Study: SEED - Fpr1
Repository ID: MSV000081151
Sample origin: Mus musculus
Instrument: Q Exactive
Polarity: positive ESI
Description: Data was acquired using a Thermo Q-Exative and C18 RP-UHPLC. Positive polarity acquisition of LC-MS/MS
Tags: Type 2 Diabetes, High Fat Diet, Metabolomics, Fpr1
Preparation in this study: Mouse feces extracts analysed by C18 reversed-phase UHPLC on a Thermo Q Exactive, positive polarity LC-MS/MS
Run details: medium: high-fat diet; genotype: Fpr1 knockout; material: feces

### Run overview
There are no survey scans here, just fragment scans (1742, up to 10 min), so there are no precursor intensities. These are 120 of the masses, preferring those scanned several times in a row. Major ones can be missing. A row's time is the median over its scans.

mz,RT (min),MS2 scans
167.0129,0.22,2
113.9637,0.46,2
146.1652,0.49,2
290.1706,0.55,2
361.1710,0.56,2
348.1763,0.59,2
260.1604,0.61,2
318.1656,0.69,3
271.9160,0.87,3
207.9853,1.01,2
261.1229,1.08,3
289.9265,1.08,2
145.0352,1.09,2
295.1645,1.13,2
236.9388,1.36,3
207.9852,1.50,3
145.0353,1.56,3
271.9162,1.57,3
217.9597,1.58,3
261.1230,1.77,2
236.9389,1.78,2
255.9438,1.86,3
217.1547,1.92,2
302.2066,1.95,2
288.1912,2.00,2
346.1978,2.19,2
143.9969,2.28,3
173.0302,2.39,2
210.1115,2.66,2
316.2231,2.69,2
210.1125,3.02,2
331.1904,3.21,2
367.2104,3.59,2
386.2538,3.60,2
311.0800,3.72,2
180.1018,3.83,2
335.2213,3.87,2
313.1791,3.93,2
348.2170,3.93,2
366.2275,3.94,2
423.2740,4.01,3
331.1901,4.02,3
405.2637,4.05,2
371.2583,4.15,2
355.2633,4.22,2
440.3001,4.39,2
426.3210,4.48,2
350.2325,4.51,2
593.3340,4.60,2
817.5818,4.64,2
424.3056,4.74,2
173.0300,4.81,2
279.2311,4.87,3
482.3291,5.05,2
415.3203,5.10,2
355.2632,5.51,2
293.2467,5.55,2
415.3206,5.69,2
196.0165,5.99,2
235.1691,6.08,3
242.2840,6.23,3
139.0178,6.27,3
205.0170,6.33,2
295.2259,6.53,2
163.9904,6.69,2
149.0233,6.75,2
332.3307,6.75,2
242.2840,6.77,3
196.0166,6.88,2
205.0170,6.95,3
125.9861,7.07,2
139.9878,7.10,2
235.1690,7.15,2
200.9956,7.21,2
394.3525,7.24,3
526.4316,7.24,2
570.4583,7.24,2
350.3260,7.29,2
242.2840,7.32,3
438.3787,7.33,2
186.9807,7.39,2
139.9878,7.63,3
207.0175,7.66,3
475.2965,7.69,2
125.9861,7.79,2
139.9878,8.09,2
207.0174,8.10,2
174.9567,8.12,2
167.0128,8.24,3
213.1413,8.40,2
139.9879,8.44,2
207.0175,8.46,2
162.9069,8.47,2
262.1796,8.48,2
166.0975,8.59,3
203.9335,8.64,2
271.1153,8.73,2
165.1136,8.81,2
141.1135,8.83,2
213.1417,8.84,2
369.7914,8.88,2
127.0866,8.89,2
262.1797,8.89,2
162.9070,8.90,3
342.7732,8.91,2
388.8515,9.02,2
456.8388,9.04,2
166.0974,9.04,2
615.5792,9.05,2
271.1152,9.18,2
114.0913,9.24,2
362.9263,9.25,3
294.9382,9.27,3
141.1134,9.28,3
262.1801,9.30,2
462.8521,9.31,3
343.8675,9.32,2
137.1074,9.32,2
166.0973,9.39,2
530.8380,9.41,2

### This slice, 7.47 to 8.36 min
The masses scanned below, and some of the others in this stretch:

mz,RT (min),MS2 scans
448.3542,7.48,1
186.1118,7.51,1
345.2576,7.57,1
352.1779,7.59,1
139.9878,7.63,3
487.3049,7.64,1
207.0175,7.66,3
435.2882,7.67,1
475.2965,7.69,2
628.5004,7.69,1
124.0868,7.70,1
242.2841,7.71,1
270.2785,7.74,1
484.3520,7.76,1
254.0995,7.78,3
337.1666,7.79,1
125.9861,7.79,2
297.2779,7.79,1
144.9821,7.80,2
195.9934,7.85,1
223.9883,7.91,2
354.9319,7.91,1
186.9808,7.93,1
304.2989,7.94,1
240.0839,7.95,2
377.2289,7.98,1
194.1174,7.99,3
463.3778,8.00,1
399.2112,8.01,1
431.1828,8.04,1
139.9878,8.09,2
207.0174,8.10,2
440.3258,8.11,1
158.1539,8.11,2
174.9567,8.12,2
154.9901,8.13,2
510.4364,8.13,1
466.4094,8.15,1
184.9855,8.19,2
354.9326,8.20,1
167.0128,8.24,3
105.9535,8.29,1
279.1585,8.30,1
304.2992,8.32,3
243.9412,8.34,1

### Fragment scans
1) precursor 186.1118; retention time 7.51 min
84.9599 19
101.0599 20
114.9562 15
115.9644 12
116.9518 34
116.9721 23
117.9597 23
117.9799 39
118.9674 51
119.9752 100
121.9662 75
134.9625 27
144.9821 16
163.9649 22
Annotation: Likely inorganic or metal-containing ion.

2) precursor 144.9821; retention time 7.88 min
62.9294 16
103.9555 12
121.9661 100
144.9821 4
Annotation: Likely inorganic or metal-containing ion.

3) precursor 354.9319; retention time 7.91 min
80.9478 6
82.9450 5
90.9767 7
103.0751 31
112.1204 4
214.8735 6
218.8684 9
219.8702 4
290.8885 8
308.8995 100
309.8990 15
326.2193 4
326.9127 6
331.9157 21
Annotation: Likely inorganic or metal-containing ion.

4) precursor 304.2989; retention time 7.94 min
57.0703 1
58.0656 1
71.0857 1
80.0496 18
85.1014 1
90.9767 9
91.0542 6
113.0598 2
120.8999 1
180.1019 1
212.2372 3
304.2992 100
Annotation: [M]+ of C21H38N; a weak lead is Benzododecinium, CCCCCCCCCCCC[N+](C)(C)Cc1ccccc1 or something close to it.
Peaks: 304.2992: precursor; 212.2372: C14H30N+ loss of C7H8; 91.0542: C7H7+; 85.1014: C6H13+; 80.0496: C5H6N+; 71.0857: C5H11+; 58.0656: C3H8N+; 57.0703: C4H9+

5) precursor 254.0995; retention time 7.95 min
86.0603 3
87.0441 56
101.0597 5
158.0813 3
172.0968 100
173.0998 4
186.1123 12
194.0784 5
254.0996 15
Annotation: [M+Na]+ of C10H17NO5; best candidate, uncertain: 2-[acetyl(2-acetyloxyethyl)amino]ethyl acetate, CC(=O)OCCN(CCOC(C)=O)C(C)=O. Class: Carboxylic acids and derivatives.
Ranked candidates for C10H17NO5 [M+Na]+: 2-[acetyl(2-acetyloxyethyl)amino]ethyl acetate, CC(=O)OCCN(CCOC(C)=O)C(C)=O 0.65; other 0.35
Peaks: 254.0996: precursor; 194.0784: C8H13NNaO3+ loss of C2H4O2; 186.1123: C9H16NO3+ loss of CHNaO2; 172.0968: C8H14NO3+ loss of C2H3NaO2; 101.0597: C5H9O2+ loss of C5H8NNaO3; 87.0441: C4H7O2+ loss of C6H10NNaO3

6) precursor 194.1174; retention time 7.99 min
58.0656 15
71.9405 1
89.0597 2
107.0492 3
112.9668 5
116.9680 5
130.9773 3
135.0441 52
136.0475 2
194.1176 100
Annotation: [M]+ of C11H16NO2; best candidate, uncertain: (4-carboxyphenyl)methyl-trimethylazanium, C[N+](C)(C)Cc1ccc(C(=O)O)cc1.
Ranked candidates for C11H16NO2 [M]+: (4-carboxyphenyl)methyl-trimethylazanium, C[N+](C)(C)Cc1ccc(C(=O)O)cc1 0.56; (3-carboxyphenyl)methyl-trimethylazanium, C[N+](C)(C)Cc1cccc(C(=O)O)c1 0.06; other 0.38
Peaks: 194.1176: precursor; 135.0441: C8H7O2+ loss of C3H9N; 107.0492: C7H7O+ loss of C4H9NO; 58.0656: C3H8N+ loss of C8H8O2

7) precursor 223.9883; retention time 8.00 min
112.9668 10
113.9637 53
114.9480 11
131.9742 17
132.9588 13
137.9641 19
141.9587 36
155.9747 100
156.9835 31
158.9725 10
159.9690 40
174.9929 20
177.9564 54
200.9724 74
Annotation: Likely inorganic or metal-containing ion.

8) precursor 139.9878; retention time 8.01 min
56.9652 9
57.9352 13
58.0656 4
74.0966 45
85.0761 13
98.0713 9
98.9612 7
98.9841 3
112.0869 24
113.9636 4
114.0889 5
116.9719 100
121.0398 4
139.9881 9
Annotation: Likely inorganic or metal-containing ion. This scan alone may not settle the call.

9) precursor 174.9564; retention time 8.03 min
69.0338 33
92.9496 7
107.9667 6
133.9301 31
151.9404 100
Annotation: Likely inorganic or metal-containing ion. This scan alone may not settle the call.

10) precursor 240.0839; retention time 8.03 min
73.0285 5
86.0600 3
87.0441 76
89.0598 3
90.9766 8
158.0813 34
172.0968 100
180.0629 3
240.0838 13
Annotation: Ion C9H15NNaO5+, likely [M+Na]+ of C9H15NO5; structure open. This ion alone may not settle the call.
Peaks: 240.0838: precursor; 172.0968: C8H14NO3+ loss of CHNaO2; 158.0813: C7H12NO3+ loss of C2H3NaO2; 87.0441: C4H7O2+ loss of C5H8NNaO3; 73.0285: C3H5O2+ loss of C6H10NNaO3

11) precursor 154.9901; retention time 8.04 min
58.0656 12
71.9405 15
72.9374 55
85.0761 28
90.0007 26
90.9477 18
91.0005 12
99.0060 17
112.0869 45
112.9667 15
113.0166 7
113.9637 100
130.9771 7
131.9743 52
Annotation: Reads as iron adduct ion (FeC4H7N2O+).

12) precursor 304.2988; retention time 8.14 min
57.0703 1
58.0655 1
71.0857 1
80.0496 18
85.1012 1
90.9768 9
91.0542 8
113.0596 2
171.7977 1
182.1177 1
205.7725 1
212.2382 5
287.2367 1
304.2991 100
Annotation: [M]+ of C21H38N; a weak lead is Benzododecinium, CCCCCCCCCCCC[N+](C)(C)Cc1ccccc1 or something close to it.
Peaks: 304.2991: precursor; 212.2382: C14H30N+ loss of C7H8; 91.0542: C7H7+; 80.0496: C5H6N+; 71.0857: C5H11+; 58.0655: C3H8N+; 57.0703: C4H9+

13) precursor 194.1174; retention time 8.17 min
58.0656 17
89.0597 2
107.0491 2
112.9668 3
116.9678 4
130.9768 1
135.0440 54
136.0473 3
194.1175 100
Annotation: [M]+ of C11H16NO2; best candidate, uncertain: (4-carboxyphenyl)methyl-trimethylazanium, C[N+](C)(C)Cc1ccc(C(=O)O)cc1.
Ranked candidates for C11H16NO2 [M]+: (4-carboxyphenyl)methyl-trimethylazanium, C[N+](C)(C)Cc1ccc(C(=O)O)cc1 0.57; (3-carboxyphenyl)methyl-trimethylazanium, C[N+](C)(C)Cc1cccc(C(=O)O)c1 0.06; other 0.37
Peaks: 194.1175: precursor; 135.0440: C8H7O2+ loss of C3H9N; 107.0491: C7H7O+ loss of C4H9NO; 58.0656: C3H8N+ loss of C8H8O2

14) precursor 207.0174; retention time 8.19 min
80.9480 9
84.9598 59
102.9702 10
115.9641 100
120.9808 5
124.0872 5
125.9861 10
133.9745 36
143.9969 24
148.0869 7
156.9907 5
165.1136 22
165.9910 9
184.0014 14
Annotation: Likely inorganic or metal-containing ion.

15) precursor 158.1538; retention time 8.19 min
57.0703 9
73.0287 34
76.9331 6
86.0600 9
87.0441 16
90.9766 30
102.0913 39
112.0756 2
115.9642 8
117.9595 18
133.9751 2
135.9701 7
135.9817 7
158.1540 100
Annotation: Tentative composition C9H20NO+.

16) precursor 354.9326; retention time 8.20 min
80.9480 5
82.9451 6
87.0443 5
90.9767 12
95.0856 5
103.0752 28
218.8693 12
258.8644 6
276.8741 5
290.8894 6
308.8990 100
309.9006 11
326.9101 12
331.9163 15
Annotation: Likely inorganic or metal-containing ion.

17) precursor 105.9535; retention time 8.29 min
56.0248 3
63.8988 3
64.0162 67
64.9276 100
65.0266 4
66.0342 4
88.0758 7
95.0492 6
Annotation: No confident match or formula.

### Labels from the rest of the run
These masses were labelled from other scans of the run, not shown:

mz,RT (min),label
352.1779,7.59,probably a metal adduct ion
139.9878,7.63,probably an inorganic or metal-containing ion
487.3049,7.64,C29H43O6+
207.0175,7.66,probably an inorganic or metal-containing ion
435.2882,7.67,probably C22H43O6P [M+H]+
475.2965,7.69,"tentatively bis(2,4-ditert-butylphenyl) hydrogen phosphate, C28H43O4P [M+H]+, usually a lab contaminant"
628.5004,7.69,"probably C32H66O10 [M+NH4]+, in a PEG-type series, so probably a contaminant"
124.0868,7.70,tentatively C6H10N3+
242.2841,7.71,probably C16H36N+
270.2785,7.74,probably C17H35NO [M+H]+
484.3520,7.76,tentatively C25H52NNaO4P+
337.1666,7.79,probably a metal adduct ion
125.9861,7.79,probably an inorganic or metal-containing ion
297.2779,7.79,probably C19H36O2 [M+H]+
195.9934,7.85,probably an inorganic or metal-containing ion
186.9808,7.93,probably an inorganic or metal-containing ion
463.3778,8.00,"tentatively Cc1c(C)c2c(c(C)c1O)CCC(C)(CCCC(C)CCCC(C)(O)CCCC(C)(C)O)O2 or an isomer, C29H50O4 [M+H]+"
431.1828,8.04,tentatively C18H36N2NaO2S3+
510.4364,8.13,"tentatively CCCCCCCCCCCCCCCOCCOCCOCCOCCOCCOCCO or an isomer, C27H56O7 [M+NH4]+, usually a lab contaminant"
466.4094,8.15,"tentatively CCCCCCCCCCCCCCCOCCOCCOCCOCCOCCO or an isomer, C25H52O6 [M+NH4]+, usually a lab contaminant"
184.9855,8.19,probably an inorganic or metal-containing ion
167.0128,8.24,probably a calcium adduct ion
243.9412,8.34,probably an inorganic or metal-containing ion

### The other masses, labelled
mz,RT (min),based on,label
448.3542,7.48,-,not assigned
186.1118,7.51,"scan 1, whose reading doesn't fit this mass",not assigned
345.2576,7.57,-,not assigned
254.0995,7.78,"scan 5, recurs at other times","tentatively 2-[acetyl(2-acetyloxyethyl)amino]ethyl acetate, C10H17NO5 [M+Na]+, usually a lab contaminant (perhaps background, or a peak's tail)"
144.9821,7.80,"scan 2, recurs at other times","probably an inorganic or metal-containing ion (perhaps background, or a peak's tail)"
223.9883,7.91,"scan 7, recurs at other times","probably an inorganic or metal-containing ion (perhaps background, or a peak's tail)"
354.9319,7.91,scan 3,probably an inorganic or metal-containing ion
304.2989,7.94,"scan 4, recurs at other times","tentatively Benzododecinium or an isomer, C21H38N [M]+, usually a lab contaminant (perhaps background, or a peak's tail)"
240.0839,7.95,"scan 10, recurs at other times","probably C9H15NO5 [M+Na]+ (perhaps background, or a peak's tail)"
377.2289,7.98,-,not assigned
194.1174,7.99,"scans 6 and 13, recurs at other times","tentatively (4-carboxyphenyl)methyl-trimethylazanium, C11H16NO2 [M]+, usually a lab contaminant (perhaps background, or a peak's tail)"
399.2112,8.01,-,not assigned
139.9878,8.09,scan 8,probably an inorganic or metal-containing ion
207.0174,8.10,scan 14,probably an inorganic or metal-containing ion
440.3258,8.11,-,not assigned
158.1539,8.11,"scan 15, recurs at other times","tentatively C9H20NO+ (perhaps background, or a peak's tail)"
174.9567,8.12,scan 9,probably an inorganic or metal-containing ion
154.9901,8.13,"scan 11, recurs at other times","probably an iron adduct ion (perhaps background, or a peak's tail)"
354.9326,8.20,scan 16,probably an inorganic or metal-containing ion
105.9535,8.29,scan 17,not assigned
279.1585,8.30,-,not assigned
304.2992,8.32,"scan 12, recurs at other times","tentatively Benzododecinium or an isomer, C21H38N [M]+, usually a lab contaminant (perhaps background, or a peak's tail)"